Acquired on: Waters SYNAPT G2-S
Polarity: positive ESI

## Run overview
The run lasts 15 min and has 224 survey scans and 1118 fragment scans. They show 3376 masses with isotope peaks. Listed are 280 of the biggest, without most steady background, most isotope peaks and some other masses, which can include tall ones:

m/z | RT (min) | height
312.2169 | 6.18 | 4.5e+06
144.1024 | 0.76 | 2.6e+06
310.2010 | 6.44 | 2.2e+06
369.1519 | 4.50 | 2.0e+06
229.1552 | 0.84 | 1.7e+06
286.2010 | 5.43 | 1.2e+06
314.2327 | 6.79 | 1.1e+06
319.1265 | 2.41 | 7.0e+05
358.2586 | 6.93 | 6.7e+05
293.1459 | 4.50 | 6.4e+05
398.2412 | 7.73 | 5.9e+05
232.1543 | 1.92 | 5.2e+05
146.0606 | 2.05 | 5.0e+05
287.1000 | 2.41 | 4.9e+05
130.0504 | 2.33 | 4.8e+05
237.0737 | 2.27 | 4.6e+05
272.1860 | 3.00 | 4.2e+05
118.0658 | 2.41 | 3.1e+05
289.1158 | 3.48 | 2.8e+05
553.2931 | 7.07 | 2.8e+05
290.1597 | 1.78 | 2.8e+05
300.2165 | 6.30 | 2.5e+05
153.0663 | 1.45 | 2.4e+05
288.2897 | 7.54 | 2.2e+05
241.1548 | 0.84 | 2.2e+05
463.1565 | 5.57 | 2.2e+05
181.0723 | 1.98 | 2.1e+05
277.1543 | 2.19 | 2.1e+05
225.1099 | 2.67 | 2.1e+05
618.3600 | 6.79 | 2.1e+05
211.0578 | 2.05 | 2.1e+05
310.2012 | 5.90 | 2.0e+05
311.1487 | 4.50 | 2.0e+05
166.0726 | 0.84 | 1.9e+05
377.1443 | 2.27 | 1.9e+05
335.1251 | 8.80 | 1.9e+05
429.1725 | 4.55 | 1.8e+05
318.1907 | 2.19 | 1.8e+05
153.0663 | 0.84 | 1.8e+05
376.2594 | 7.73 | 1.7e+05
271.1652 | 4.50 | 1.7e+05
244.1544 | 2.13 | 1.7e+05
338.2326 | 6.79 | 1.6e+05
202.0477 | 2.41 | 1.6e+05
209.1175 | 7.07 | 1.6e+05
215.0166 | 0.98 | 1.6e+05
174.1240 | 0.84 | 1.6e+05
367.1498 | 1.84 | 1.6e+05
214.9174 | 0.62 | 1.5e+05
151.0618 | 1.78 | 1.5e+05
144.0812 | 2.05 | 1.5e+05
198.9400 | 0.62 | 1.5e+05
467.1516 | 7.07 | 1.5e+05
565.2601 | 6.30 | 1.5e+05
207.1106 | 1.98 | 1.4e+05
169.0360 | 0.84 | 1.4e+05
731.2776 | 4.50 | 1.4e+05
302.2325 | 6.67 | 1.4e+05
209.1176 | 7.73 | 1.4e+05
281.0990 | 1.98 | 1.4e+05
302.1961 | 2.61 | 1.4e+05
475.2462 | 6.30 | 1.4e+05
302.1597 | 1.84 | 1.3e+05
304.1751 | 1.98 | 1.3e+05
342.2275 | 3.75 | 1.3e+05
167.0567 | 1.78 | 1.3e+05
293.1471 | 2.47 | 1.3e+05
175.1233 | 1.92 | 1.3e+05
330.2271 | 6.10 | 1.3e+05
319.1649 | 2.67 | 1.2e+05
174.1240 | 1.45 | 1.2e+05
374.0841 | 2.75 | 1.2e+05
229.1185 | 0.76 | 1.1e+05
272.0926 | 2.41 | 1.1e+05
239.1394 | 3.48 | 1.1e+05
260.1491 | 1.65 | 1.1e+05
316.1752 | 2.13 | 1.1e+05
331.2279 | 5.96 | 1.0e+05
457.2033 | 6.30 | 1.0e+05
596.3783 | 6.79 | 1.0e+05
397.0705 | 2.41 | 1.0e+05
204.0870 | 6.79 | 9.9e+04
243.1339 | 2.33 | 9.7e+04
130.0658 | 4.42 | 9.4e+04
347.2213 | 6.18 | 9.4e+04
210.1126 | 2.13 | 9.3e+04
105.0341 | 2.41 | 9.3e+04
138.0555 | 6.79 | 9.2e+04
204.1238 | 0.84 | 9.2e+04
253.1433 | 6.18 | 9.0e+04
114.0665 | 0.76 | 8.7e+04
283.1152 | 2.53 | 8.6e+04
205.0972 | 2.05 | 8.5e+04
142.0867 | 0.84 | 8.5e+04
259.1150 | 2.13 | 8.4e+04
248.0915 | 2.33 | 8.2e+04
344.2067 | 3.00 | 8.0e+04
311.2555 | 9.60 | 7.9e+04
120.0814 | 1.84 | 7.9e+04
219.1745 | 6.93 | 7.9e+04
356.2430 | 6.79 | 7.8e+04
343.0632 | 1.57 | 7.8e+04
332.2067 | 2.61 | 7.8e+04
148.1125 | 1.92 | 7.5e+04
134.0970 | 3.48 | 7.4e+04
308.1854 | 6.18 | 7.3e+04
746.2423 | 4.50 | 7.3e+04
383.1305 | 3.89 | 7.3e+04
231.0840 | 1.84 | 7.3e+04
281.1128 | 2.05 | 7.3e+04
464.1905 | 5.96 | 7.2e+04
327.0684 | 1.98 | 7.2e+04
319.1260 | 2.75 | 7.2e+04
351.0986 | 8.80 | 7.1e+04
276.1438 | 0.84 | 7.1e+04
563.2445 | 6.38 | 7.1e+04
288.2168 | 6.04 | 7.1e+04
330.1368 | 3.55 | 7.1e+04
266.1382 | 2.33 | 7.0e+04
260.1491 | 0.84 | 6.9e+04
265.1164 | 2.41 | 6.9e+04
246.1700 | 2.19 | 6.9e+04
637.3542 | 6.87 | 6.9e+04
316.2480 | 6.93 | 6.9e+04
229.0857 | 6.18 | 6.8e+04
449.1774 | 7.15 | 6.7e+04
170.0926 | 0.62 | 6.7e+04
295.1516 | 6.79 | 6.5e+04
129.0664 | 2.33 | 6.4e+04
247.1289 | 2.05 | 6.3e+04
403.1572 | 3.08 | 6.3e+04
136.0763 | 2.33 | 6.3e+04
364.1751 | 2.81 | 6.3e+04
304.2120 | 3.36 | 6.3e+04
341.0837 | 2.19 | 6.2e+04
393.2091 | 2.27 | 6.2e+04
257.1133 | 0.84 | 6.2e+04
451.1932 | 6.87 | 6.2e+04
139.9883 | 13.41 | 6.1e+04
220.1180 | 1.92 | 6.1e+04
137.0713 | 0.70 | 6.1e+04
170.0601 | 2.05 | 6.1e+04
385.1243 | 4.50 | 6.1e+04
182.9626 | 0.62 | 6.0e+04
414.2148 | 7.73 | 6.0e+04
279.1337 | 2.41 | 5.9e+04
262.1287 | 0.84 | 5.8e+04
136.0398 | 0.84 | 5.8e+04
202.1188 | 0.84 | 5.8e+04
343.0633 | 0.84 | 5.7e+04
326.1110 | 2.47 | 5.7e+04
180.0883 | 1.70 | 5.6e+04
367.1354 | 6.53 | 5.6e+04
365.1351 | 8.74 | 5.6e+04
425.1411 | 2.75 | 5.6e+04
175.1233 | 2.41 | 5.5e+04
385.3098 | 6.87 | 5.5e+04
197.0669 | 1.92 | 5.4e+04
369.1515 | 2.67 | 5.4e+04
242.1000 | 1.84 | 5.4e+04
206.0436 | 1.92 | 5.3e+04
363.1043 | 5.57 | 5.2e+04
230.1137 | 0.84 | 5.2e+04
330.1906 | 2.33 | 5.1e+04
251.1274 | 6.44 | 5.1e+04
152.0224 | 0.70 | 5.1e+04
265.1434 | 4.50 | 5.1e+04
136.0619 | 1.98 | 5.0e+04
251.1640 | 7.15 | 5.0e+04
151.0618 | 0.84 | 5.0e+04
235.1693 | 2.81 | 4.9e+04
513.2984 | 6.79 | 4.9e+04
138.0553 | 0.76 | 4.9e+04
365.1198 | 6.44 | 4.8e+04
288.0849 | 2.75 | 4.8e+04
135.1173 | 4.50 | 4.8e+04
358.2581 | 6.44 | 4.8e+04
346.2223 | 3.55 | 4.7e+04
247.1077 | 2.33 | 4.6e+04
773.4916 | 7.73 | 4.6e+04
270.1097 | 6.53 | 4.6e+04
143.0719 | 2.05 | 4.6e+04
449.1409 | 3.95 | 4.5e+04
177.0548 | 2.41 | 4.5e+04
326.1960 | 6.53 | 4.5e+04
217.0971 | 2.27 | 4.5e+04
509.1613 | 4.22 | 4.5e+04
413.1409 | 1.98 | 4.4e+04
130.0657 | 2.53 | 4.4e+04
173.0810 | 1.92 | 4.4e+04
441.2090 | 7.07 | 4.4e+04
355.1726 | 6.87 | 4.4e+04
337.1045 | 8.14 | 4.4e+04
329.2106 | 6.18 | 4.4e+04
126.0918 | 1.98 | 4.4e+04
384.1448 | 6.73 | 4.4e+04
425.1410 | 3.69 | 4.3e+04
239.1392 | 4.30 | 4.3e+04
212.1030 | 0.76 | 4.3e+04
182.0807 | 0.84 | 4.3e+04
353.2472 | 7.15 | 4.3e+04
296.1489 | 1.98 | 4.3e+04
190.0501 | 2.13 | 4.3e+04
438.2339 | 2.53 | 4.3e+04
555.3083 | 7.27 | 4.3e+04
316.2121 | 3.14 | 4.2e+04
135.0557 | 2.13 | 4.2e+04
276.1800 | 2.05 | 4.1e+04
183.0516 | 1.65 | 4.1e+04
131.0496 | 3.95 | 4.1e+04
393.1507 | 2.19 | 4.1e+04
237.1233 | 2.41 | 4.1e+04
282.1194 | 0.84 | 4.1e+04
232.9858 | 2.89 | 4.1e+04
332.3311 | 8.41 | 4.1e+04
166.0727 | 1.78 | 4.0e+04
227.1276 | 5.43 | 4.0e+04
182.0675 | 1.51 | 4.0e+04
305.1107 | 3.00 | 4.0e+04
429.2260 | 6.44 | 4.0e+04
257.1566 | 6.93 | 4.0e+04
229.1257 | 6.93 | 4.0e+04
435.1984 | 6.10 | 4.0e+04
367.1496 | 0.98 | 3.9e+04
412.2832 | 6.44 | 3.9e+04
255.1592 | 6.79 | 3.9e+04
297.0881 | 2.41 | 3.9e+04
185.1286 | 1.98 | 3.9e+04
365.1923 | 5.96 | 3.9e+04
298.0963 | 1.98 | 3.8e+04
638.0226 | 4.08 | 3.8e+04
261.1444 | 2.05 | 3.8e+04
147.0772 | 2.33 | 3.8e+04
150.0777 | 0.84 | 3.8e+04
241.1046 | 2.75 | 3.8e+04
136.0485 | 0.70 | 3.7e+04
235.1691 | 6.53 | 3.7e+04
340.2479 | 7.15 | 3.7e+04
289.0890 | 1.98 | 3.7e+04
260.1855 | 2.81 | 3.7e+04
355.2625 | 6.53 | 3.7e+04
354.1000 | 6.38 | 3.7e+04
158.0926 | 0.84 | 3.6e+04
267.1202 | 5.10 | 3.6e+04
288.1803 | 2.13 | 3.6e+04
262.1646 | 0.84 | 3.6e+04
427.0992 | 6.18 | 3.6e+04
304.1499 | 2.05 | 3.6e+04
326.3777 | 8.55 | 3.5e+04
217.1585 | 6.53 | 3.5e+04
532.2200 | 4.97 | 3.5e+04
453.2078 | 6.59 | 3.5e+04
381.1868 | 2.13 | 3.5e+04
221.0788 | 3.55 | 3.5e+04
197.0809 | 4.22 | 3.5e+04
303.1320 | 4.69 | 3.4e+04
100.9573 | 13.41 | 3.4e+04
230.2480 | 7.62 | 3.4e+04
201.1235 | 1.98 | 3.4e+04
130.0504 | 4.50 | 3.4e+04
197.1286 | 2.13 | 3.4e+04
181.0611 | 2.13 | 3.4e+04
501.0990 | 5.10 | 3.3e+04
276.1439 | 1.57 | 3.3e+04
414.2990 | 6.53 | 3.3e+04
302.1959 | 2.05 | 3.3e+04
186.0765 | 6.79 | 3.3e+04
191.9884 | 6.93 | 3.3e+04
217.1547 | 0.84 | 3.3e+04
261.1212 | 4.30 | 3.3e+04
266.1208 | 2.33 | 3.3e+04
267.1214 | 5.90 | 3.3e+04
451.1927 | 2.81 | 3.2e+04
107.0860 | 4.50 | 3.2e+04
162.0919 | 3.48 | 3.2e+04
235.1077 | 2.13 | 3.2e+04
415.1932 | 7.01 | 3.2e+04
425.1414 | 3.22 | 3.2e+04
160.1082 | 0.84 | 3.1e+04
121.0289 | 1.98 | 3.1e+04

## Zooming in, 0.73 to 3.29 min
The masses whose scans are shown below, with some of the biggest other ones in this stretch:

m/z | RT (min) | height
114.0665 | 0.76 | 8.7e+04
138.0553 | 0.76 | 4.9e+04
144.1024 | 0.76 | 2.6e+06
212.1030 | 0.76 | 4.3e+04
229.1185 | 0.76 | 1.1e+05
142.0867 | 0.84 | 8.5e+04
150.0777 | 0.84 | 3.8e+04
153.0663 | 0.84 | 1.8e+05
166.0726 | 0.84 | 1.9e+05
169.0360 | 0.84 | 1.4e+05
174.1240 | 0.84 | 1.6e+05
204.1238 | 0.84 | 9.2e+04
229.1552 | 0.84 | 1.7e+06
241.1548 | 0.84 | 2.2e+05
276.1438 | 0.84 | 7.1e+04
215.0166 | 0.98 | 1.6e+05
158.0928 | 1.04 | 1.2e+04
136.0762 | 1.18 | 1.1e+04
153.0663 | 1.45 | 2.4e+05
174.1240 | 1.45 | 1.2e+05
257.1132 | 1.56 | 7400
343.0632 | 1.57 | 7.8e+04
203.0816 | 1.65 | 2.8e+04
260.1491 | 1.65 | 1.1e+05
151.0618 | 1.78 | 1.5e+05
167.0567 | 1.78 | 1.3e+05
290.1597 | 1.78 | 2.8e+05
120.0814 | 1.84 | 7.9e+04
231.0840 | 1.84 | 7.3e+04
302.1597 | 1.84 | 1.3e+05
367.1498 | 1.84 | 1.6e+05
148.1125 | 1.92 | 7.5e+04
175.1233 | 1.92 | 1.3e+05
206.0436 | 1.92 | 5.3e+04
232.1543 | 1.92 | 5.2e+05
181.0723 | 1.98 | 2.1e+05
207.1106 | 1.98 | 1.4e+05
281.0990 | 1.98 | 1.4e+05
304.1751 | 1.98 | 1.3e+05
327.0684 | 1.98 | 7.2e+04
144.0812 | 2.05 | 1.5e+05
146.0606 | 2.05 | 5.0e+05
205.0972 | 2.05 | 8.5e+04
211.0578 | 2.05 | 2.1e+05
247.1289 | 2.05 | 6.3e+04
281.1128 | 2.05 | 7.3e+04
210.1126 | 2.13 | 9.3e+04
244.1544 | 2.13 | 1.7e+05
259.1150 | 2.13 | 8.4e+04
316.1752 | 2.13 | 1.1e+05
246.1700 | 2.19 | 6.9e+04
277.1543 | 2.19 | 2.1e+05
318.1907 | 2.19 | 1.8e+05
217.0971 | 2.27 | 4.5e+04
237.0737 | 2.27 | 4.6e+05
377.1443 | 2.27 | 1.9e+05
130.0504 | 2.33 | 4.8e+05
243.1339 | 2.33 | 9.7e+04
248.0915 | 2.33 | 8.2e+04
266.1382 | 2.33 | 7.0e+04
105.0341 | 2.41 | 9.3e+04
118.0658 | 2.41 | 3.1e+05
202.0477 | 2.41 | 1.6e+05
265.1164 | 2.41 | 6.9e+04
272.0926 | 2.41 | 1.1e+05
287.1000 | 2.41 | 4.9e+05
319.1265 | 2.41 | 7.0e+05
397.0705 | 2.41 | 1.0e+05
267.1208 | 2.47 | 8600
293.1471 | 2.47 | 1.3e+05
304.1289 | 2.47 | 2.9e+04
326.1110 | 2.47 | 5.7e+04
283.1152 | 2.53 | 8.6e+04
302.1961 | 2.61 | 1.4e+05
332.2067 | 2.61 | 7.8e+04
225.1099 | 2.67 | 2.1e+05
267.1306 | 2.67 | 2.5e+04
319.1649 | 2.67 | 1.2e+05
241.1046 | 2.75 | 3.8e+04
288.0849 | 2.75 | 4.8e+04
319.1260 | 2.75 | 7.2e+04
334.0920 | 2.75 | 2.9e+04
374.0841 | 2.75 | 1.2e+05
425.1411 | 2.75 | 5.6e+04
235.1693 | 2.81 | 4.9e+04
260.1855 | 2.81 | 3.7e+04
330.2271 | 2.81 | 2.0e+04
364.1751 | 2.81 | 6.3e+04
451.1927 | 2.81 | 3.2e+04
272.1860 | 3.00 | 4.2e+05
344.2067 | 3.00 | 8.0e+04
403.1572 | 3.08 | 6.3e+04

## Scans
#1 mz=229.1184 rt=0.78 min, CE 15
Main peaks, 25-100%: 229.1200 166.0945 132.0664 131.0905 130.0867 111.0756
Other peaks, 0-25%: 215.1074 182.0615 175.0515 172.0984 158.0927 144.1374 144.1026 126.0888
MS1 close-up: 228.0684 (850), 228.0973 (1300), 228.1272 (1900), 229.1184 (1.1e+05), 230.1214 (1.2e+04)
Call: Ion C10H17N2O4+, likely [M+H]+ of C10H16N2O4; structure open. A better scan would help confirm this.
Peak assignments: 130.0867: C6H12NO2+; 132.0664: C5H10NO3+; 144.1026: C7H14NO2+; 172.0984: C8H14NO3+; 229.1200: C10H17N2O4+ precursor

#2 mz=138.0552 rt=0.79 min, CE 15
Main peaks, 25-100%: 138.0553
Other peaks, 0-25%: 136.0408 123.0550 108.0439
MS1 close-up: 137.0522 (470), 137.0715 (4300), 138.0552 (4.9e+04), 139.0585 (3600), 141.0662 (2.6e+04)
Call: Ion formula C7H8NO2+; adduct and structure open. A better scan would help confirm this.

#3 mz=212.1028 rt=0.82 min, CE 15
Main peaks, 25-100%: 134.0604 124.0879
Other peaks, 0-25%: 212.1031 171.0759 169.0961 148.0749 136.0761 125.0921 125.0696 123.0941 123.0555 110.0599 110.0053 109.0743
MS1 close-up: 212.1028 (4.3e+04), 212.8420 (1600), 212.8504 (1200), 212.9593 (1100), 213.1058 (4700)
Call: Ion C9H14N3O3+, likely [M+H]+ of C9H13N3O3; structure open. Class: Carboxylic acids and derivatives.
Ranked candidates for C9H13N3O3 [M+H]+: N-Acetyl-3-methylhistidine, CC(=O)NC(Cc1cncn1C)C(=O)O, p=0.20; N-Acetyl-1-methyl-histidine, CC(=O)NC(Cc1cn(C)cn1)C(=O)O, p=0.04; other, p=0.76
Peak assignments: 110.0599: C6H8NO+; 123.0555: C6H7N2O+; 124.0879: C6H10N3+; 134.0604: C8H8NO+; 136.0761: C8H10NO+; 169.0961: C8H13N2O2+; 171.0759: C7H11N2O3+; 212.1031: C9H14N3O3+ precursor

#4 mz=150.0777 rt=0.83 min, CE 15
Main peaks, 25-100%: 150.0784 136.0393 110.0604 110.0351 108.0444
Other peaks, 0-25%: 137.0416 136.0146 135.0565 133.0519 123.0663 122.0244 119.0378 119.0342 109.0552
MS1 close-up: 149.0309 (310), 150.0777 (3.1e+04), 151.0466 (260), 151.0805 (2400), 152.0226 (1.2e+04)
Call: Tentative composition C6H8N5+. Much of the strong signal is not assigned to this ion.

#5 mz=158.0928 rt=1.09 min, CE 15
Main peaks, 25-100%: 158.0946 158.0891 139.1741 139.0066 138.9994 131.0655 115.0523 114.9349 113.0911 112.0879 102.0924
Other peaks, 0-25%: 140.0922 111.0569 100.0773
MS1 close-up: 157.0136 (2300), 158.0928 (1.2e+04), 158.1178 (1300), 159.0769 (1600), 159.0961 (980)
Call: Tentative composition C6H12N3O2+. Possibly formed in the source. Much of the strong signal is not assigned to this ion.

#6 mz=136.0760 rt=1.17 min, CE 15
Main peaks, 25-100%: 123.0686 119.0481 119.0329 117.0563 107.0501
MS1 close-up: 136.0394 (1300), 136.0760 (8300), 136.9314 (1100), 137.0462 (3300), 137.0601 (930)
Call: Ion formula C8H10NO+; adduct and structure open.
Peak assignments: 107.0501: C7H7O+; 119.0481: C8H7O+

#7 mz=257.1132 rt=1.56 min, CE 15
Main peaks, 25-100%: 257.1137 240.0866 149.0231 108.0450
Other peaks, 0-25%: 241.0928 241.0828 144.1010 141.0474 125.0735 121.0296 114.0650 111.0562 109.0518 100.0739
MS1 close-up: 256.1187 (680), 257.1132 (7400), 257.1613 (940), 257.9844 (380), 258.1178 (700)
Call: Tentative composition C11H17N2O5+.
Ranked candidates for C11H16N2O5 [M+H]+: 1-(beta-Ribofuranosyl)-1,4-dihydronicotinamide, NC(=O)C1=CN(C2OC(CO)C(O)C2O)C=CC1, p=0.38; O=C(NC1OC(CO)C(O)C1O)C1=CN=CCC1, p=0.03; other, p=0.59
Peak assignments: 108.0450: C6H6NO+; 111.0562: C5H7N2O+; 121.0296: C7H5O2+; 144.1010: C7H14NO2+; 149.0231: C8H5O3+; 240.0866: C11H14NO5+; 241.0828: C10H13N2O5+; 257.1137: C11H17N2O5+ precursor

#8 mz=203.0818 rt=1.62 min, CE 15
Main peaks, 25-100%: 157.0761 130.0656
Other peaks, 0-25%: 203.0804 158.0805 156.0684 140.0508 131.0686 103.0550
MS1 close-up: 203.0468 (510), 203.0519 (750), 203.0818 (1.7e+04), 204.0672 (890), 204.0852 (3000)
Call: Ion C11H11N2O2+, likely [M+H]+ of C11H10N2O2; structure open.
Ranked candidates for C11H10N2O2 [M+H]+: Imino-tryptophan, N=C(Cc1c[nH]c2ccccc12)C(=O)O, p=0.09; 2-(1H-1,4-benzodiazepin-3-yl)acetic acid, O=C(O)CC1=CNc2ccccc2C=N1, p=0.03; other, p=0.88
Peak assignments: 103.0550: C8H7+; 130.0656: C9H8N+; 140.0508: C10H6N+; 157.0761: C10H9N2+; 203.0804: C11H11N2O2+ precursor

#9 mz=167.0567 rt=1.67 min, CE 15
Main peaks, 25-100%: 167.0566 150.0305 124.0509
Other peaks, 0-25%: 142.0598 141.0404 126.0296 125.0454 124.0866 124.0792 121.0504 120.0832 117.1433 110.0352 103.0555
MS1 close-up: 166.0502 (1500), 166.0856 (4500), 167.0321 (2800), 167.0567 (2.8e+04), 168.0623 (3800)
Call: Ion C6H7N4O2+, likely [M+H]+ of C6H6N4O2; structure open. Class: Imidazopyrimidines.
Ranked candidates for C6H6N4O2 [M+H]+: 7-methylxanthine, Cn1cnc2nc(O)nc(O)c21, p=0.47; 3-Methylxanthine, Cn1c(=O)[nH]c(=O)c2[nH]cnc21, p=0.07; 9-Methylxanthine, Cn1cnc2c(=O)[nH]c(=O)[nH]c21, p=0.04; other, p=0.42
Peak assignments: 110.0352: C4H4N3O+; 121.0504: C5H5N4+; 124.0509: C5H6N3O+; 141.0404: C4H5N4O2+; 150.0305: C6H4N3O2+; 167.0566: C6H7N4O2+ precursor

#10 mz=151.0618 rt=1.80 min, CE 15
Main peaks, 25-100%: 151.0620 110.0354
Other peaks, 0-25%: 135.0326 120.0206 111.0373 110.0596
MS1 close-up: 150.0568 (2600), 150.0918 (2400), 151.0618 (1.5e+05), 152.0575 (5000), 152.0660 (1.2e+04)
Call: Ion formula C6H7N4O+; adduct and structure open.
Peak assignments: 110.0354: C4H4N3O+; 151.0620: C6H7N4O+ precursor

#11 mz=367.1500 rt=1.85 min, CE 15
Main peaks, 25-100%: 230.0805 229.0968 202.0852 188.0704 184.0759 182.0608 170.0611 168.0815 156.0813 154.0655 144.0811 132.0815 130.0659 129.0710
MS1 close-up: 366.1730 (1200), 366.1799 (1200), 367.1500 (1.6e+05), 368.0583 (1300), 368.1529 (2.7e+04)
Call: C17H22N2O7, [M+H]+: 1-beta-D-Glucopyranosyl-L-tryptophan or an isomer (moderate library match). NC(Cc1cn(C2OC(CO)C(O)C(O)C2O)c2ccccc12)C(=O)O. (Nucleosides, nucleotides, and analogues > Nucleoside and nucleotide analogues).
Peak assignments: 129.0710: C10H9+; 130.0659: C9H8N+; 132.0815: C9H10N+; 144.0811: C10H10N+; 156.0813: C11H10N+; 168.0815: C12H10N+; 170.0611: C11H8NO+; 182.0608: C12H8NO+; 184.0759: C12H10NO+; 188.0704: C11H10NO2+; 202.0852: C12H12NO2+; 229.0968: C13H13N2O2+; 230.0805: C13H12NO3+

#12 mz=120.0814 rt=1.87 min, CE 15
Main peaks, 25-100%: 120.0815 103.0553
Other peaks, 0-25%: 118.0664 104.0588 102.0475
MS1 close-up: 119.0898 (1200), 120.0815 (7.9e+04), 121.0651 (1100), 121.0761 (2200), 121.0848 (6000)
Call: Ion formula C8H10N+; adduct and structure open.
Peak assignments: 103.0553: C8H7+; 120.0815: C8H10N+ precursor

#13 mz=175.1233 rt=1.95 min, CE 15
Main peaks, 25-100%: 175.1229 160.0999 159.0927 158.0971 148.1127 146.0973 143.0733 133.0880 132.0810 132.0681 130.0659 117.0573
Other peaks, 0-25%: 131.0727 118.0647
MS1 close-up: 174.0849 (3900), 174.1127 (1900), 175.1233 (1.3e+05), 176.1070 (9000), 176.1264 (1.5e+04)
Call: Ion formula C11H15N2+; adduct and structure open.
Peak assignments: 118.0647: C8H8N+; 130.0659: C9H8N+; 132.0810: C9H10N+; 146.0973: C10H12N+; 148.1127: C10H14N+; 158.0971: C11H12N+; 159.0927: C10H11N2+; 175.1229: C11H15N2+ precursor

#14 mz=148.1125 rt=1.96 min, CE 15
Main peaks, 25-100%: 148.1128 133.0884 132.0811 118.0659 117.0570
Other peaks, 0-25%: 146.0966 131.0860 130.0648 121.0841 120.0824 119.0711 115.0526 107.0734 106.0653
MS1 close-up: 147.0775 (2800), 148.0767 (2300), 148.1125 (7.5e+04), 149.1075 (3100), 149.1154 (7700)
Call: Appears at about the same time as scan 13, which has this ion among its fragments, so it may be a piece broken off in the ion source. From this scan alone: Ion C10H14N+, likely [M+H]+ of C10H13N; structure open.
Ranked candidates for C10H13N [M+H]+: Actinidine, Cc1cncc2c1CCC2C, p=0.11; other, p=0.89
Peak assignments: 106.0653: C7H8N+; 118.0659: C8H8N+; 131.0860: C10H11+; 132.0811: C9H10N+; 148.1128: C10H14N+ precursor

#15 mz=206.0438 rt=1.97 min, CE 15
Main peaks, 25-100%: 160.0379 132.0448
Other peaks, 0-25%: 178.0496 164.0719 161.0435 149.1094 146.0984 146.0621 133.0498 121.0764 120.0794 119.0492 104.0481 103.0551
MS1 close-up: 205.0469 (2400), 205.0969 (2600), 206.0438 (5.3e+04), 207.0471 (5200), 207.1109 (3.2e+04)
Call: Ion formula C10H8NO4+; adduct and structure open.
Peak assignments: 103.0551: C8H7+; 104.0481: C7H6N+; 119.0492: C8H7O+; 132.0448: C8H6NO+; 178.0496: C9H8NO3+

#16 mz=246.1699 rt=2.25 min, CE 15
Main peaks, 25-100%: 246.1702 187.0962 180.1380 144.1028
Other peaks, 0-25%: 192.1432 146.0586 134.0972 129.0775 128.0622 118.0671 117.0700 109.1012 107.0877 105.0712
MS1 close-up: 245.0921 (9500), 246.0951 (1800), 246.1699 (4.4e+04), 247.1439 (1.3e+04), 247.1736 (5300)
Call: Tentative composition C12H24NO4+.
Peak assignments: 105.0712: C8H9+; 109.1012: C8H13+; 117.0700: C9H9+; 134.0972: C9H12N+; 144.1028: C7H14NO2+; 180.1380: C11H18NO+; 187.0962: C9H15O4+; 246.1702: C12H24NO4+ precursor

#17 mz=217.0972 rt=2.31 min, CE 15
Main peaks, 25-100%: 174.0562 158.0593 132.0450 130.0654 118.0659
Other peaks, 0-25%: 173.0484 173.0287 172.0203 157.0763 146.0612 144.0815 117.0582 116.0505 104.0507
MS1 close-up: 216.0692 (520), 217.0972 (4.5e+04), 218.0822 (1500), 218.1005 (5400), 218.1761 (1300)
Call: Tentative composition C12H13N2O2+.
Peak assignments: 104.0507: C7H6N+; 116.0505: C8H6N+; 118.0659: C8H8N+; 130.0654: C9H8N+; 132.0450: C8H6NO+; 144.0815: C10H10N+; 146.0612: C9H8NO+; 157.0763: C10H9N2+; 158.0593: C10H8NO+; 174.0562: C10H8NO2+

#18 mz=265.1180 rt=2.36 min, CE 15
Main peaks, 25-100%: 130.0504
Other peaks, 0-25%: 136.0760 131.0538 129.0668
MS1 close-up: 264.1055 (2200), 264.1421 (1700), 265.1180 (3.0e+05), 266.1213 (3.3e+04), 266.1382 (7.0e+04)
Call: Phenylacetylglutamine, NC(=O)CCC(NC(=O)Cc1ccccc1)C(=O)O; C13H16N2O4, [M+H]+. No standard was run. Class: Carboxylic acids and derivatives.
Ranked candidates for C13H16N2O4 [M+H]+: Phenylacetylglutamine, NC(=O)CCC(NC(=O)Cc1ccccc1)C(=O)O, p=0.94; other, p=0.06
Peak assignments: 129.0668: C5H9N2O2+; 130.0504: C5H8NO3+; 136.0760: C8H10NO+

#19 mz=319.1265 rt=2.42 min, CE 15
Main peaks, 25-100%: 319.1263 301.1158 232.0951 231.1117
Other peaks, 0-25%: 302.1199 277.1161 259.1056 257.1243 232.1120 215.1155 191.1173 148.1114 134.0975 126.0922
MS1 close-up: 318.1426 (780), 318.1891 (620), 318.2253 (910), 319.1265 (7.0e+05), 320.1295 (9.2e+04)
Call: Ion C14H20N2NaO5+, likely [M+Na]+ of C14H20N2O5; structure open.
Ranked candidates for C14H20N2O5 [M+Na]+: CC(=O)NC(CCCCn1c(C=O)ccc1CO)C(=O)O (in silico), p=0.20; CC=CC1CC(C(=O)O)N2C(=O)CC(O)C(NC(C)=O)C12, p=0.07; other, p=0.73
Peak assignments: 126.0922: C7H12NO+; 134.0975: C9H12N+; 148.1114: C10H14N+; 215.1155: C11H16N2NaO+; 259.1056: C12H16N2NaO3+; 277.1161: C12H18N2NaO4+; 301.1158: C14H18N2NaO4+; 319.1263: C14H20N2NaO5+ precursor

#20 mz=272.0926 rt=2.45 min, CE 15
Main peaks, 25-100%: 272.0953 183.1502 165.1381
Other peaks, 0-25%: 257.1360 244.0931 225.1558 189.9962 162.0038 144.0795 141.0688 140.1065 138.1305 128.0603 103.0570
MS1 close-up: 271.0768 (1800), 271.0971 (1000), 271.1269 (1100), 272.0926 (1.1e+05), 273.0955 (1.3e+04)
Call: No annotation.

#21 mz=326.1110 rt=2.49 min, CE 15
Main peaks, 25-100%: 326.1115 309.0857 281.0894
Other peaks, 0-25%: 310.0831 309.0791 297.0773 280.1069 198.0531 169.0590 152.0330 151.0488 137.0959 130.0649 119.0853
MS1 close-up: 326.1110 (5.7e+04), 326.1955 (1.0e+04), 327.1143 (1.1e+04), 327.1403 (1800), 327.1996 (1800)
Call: Likely indol-3-ylacetylglutamine, NC(=O)CCC(NC(=O)Cc1c[nH]c2ccccc12)C(=O)O (C15H17N3O4, [M+Na]+). Class: Carboxylic acids and derivatives. A better scan would help confirm this.
Ranked candidates for C15H17N3O4 [M+Na]+: indol-3-ylacetylglutamine, NC(=O)CCC(NC(=O)Cc1c[nH]c2ccccc12)C(=O)O, p=0.70; NC(=O)CCC(NC(=O)Cc1cc2ccccc2[nH]1)C(=O)O, p=0.03; other, p=0.27
Peak assignments: 119.0853: C9H11+; 130.0649: C9H8N+ indolylmethyl (quinolinium); 137.0959: C9H13O+; 151.0488: C5H8N2NaO2+; 169.0590: C5H10N2NaO3+; 198.0531: C10H9NNaO2+; 280.1069: C14H15N3NaO2+; 281.0894: C14H14N2NaO3+; 309.0857: C15H14N2NaO4+; 326.1115: C15H17N3NaO4+ precursor

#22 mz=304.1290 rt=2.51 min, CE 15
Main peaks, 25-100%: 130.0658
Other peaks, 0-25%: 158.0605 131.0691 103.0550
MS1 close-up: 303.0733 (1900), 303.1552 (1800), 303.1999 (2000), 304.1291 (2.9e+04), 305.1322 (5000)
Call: Elutes with scan 21, and together they fit one molecule, C15H17N3O4, as [M+Na]+ there and [M+H]+ here. That would make the ion C15H18N3O4+.
Ranked candidates for C15H17N3O4 [M+H]+: indol-3-ylacetylglutamine, NC(=O)CCC(NC(=O)Cc1c[nH]c2ccccc12)C(=O)O, p=0.21; NC(=O)C(CCC(=O)O)NC(=O)Cc1c[nH]c2ccccc12 (in silico), p=0.03; other, p=0.76
Peak assignments: 130.0658: C9H8N+

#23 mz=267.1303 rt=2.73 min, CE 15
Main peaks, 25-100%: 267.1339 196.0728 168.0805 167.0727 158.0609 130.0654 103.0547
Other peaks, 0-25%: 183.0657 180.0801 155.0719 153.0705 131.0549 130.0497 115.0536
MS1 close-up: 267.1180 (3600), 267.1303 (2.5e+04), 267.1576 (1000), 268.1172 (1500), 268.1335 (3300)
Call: [M+Na]+ of C11H20N2O4; a weak lead is hexanoylglutamine, CCCCCC(=O)NC(CCC(N)=O)C(=O)O or something close to it. A better scan would help confirm this.
Ranked candidates for C11H20N2O4 [M+Na]+: hexanoylglutamine, CCCCCC(=O)NC(CCC(N)=O)C(=O)O, p=0.31; isocaproylglutamine, CC(C)CCC(=O)NC(CCC(N)=O)C(=O)O, p=0.04; other, p=0.65
Peak assignments: 103.0547: C8H7+; 115.0536: C9H7+; 130.0497: C5H8NO3+; 130.0654: C9H8N+; 158.0609: C10H8NO+; 183.0657: C9H11O4+; 267.1339: C11H20N2NaO4+ precursor

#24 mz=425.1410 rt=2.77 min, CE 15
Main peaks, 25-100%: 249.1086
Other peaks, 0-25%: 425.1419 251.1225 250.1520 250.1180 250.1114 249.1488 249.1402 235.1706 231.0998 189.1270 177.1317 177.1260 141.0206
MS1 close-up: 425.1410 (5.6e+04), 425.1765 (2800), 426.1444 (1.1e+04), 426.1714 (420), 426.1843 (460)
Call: Tentative composition C18H26NaO10+.
Peak assignments: 189.1270: C13H17O+; 235.1706: C15H23O2+; 249.1086: C12H18NaO4+; 249.1488: C15H21O3+; 425.1419: C18H26NaO10+ precursor

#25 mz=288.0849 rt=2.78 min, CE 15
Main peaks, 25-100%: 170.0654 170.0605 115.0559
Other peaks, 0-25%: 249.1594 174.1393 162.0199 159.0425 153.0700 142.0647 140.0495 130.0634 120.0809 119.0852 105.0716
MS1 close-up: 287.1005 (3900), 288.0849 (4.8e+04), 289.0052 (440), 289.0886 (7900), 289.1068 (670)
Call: Neutral losses: C5H7NO3 to 159.0425. Low-mass fragments fit 120.0809 C8H10N+.

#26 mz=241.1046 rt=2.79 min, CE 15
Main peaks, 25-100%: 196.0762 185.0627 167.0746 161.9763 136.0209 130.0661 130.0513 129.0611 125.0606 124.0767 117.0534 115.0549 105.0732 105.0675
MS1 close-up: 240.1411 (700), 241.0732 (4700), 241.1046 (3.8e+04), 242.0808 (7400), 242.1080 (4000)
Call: Low-mass fragments fit 117.0534 C5H9O3+, 115.0549 C9H7+.

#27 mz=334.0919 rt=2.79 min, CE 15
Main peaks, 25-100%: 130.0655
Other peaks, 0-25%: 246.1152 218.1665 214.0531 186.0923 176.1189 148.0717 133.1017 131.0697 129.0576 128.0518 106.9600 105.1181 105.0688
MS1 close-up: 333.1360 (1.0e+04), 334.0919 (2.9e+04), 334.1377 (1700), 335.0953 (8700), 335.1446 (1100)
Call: Low-mass fragments fit 133.1017 C10H13+, 130.0655 C9H8N+. Possible markers: 130.0655 (indole methylene).

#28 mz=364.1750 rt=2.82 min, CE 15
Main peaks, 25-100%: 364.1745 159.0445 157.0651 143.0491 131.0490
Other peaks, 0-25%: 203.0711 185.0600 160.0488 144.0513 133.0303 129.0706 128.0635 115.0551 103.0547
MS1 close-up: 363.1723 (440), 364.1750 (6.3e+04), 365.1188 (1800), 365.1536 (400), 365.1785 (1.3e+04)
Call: Ion formula C19H26NO6+; adduct and structure open.
Peak assignments: 103.0547: C8H7+; 115.0551: C9H7+; 129.0706: C10H9+; 131.0490: C9H7O+; 143.0491: C10H7O+; 157.0651: C11H9O+; 159.0445: C10H7O2+; 185.0600: C12H9O2+; 203.0711: C12H11O3+; 364.1745: C19H26NO6+ precursor

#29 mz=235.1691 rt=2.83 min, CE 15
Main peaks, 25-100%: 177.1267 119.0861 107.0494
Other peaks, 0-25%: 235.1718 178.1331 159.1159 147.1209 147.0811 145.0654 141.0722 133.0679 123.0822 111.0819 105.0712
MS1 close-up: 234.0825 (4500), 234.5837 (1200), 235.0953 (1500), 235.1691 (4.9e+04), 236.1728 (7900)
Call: Ion formula C15H23O2+; adduct and structure open.
Peak assignments: 105.0712: C8H9+; 107.0494: C7H7O+; 111.0819: C7H11O+; 119.0861: C9H11+; 147.0811: C10H11O+; 159.1159: C12H15+; 177.1267: C12H17O+; 235.1718: C15H23O2+ precursor

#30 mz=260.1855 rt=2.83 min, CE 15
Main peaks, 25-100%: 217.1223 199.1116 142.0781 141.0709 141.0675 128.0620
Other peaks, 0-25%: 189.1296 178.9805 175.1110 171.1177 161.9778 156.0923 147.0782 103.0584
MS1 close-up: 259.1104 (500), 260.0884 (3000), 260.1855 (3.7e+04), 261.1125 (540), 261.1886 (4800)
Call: No annotation.

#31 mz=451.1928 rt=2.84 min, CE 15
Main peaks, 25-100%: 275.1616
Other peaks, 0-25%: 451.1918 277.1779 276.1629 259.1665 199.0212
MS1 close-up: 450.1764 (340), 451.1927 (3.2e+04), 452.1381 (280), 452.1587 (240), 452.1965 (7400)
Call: Ion C21H32NaO9+, likely [M+Na]+ of C21H32O9; structure open.
Peak assignments: 259.1665: C15H24NaO2+; 275.1616: C15H24NaO3+; 451.1918: C21H32NaO9+ precursor

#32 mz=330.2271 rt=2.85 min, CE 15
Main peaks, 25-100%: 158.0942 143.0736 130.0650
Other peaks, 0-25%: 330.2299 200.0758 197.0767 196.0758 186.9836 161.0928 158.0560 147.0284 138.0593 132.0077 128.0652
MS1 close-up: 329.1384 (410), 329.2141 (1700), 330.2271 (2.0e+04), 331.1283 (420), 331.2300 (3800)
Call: Low-mass fragments fit 130.0650 C9H8N+. Possible markers: 130.0650 (indole methylene). Formula candidates: C17H32NO5+ 0.46.

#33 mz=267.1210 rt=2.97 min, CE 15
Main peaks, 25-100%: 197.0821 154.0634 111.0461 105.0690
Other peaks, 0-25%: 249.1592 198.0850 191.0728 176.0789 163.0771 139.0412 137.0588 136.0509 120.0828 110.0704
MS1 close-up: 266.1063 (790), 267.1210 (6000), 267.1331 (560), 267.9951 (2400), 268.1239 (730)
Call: Neutral losses: C6H10O5 to 105.0690.

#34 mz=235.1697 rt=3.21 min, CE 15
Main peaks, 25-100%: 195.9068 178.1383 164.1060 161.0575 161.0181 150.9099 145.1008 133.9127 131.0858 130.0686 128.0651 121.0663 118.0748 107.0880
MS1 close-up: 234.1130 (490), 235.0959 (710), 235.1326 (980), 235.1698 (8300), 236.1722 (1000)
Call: Tentative composition C15H23O2+. A better scan would help confirm this. Much of the strong signal is not assigned to this ion.

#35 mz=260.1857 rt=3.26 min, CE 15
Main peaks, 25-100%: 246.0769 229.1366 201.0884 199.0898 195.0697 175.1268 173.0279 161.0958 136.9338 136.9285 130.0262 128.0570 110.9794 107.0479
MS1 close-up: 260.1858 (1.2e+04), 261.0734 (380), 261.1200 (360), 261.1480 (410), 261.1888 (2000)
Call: Tentative composition C13H26NO4+. The call may need more than this one scan. Much of the strong signal is not assigned to this ion.

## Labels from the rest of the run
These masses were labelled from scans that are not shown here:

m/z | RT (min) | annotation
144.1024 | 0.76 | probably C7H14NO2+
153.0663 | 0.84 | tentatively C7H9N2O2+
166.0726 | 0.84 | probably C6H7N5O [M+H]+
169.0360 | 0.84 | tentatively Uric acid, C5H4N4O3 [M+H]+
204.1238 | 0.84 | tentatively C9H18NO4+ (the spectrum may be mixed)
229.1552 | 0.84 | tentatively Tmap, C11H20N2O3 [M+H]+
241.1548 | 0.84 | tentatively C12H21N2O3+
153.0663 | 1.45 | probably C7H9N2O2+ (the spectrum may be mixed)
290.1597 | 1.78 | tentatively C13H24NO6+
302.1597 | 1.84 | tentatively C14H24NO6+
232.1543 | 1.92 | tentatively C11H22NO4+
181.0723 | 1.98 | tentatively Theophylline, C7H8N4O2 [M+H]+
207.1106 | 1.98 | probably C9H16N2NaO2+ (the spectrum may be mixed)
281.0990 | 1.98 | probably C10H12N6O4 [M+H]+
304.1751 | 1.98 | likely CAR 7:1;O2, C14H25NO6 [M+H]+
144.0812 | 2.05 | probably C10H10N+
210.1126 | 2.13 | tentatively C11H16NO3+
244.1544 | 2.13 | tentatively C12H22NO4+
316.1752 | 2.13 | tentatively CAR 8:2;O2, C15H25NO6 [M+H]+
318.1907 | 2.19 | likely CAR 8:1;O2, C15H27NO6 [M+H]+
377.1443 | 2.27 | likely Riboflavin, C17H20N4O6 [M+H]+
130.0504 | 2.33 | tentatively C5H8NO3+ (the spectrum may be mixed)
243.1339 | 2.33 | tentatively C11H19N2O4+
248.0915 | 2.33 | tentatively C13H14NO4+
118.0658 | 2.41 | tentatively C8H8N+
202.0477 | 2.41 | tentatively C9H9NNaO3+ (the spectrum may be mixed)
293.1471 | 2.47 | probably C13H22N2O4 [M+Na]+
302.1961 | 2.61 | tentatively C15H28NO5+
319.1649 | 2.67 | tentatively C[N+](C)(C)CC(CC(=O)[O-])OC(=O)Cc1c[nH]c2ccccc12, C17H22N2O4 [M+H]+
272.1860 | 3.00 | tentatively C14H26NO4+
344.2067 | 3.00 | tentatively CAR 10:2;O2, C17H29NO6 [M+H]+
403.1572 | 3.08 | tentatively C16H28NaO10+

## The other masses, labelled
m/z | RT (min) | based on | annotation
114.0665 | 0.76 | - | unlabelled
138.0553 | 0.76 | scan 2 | probably C7H8NO2+
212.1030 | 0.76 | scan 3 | probably C9H13N3O3 [M+H]+
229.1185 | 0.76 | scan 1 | probably C10H16N2O4 [M+H]+
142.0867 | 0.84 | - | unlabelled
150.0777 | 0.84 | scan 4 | tentatively C6H8N5+ (the spectrum may be mixed)
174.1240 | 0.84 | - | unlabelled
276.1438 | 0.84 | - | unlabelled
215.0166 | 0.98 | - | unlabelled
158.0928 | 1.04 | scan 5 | tentatively C6H12N3O2+ (the spectrum may be mixed)
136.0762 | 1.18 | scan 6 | C8H10NO+
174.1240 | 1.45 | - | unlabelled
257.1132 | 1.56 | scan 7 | tentatively C11H17N2O5+
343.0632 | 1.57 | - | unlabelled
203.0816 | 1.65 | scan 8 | probably C11H10N2O2 [M+H]+
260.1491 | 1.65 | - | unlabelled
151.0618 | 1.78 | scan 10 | C6H7N4O+
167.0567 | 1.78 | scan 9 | probably C6H6N4O2 [M+H]+
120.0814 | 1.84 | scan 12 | C8H10N+
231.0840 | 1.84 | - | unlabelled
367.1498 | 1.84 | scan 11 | tentatively 1-beta-D-Glucopyranosyl-L-tryptophan or an isomer, C17H22N2O7 [M+H]+
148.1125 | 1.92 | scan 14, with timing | C10H14N+, probably an in-source fragment of the molecule that gives 175.1233 (C11H15N2+)
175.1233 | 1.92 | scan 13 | C11H15N2+
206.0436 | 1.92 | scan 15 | C10H8NO4+
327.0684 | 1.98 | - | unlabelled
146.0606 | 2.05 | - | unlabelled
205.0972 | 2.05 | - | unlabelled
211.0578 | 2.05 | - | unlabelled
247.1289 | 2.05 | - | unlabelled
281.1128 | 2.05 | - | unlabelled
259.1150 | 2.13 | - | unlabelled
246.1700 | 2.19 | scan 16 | tentatively C12H24NO4+
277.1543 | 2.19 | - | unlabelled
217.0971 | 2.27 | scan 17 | tentatively C12H13N2O2+
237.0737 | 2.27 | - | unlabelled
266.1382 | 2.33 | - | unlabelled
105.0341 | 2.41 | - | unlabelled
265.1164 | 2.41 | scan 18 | Phenylacetylglutamine, C13H16N2O4 [M+H]+
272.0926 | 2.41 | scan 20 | unlabelled
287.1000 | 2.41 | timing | probably [M+Na]+ of the molecule that gives 265.1164 (Phenylacetylglutamine)
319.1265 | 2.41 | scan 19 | probably C14H20N2O5 [M+Na]+
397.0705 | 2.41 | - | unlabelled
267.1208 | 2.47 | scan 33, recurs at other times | unlabelled (perhaps background, or a peak's tail)
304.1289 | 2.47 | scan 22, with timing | probably [M+H]+ of the molecule that gives 326.1110 (likely indol-3-ylacetylglutamine)
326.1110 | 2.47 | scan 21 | likely indol-3-ylacetylglutamine, C15H17N3O4 [M+Na]+
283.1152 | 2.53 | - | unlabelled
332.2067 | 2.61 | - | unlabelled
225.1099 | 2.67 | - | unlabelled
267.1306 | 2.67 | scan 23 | tentatively hexanoylglutamine or an isomer, C11H20N2O4 [M+Na]+
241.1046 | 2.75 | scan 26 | unlabelled
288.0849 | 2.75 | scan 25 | unlabelled
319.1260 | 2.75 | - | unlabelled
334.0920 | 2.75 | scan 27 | unlabelled
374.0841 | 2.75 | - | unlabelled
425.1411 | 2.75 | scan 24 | tentatively C18H26NaO10+
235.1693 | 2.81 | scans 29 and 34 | C15H23O2+
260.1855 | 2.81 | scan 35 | tentatively C13H26NO4+ (the spectrum may be mixed)
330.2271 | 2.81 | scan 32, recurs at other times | unlabelled (perhaps background, or a peak's tail)
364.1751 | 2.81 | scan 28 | C19H26NO6+
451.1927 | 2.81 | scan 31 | probably C21H32O9 [M+Na]+

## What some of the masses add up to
- At 2.41 min, 2 masses probably come from one molecule, Phenylacetylglutamine (C13H16N2O4): 265.1164 [M+H]+ and 287.1000 [M+Na]+.
- At 2.47 min, 2 masses probably come from one molecule, likely indol-3-ylacetylglutamine (C15H17N3O4): 326.1110 [M+Na]+ and 304.1289 [M+H]+.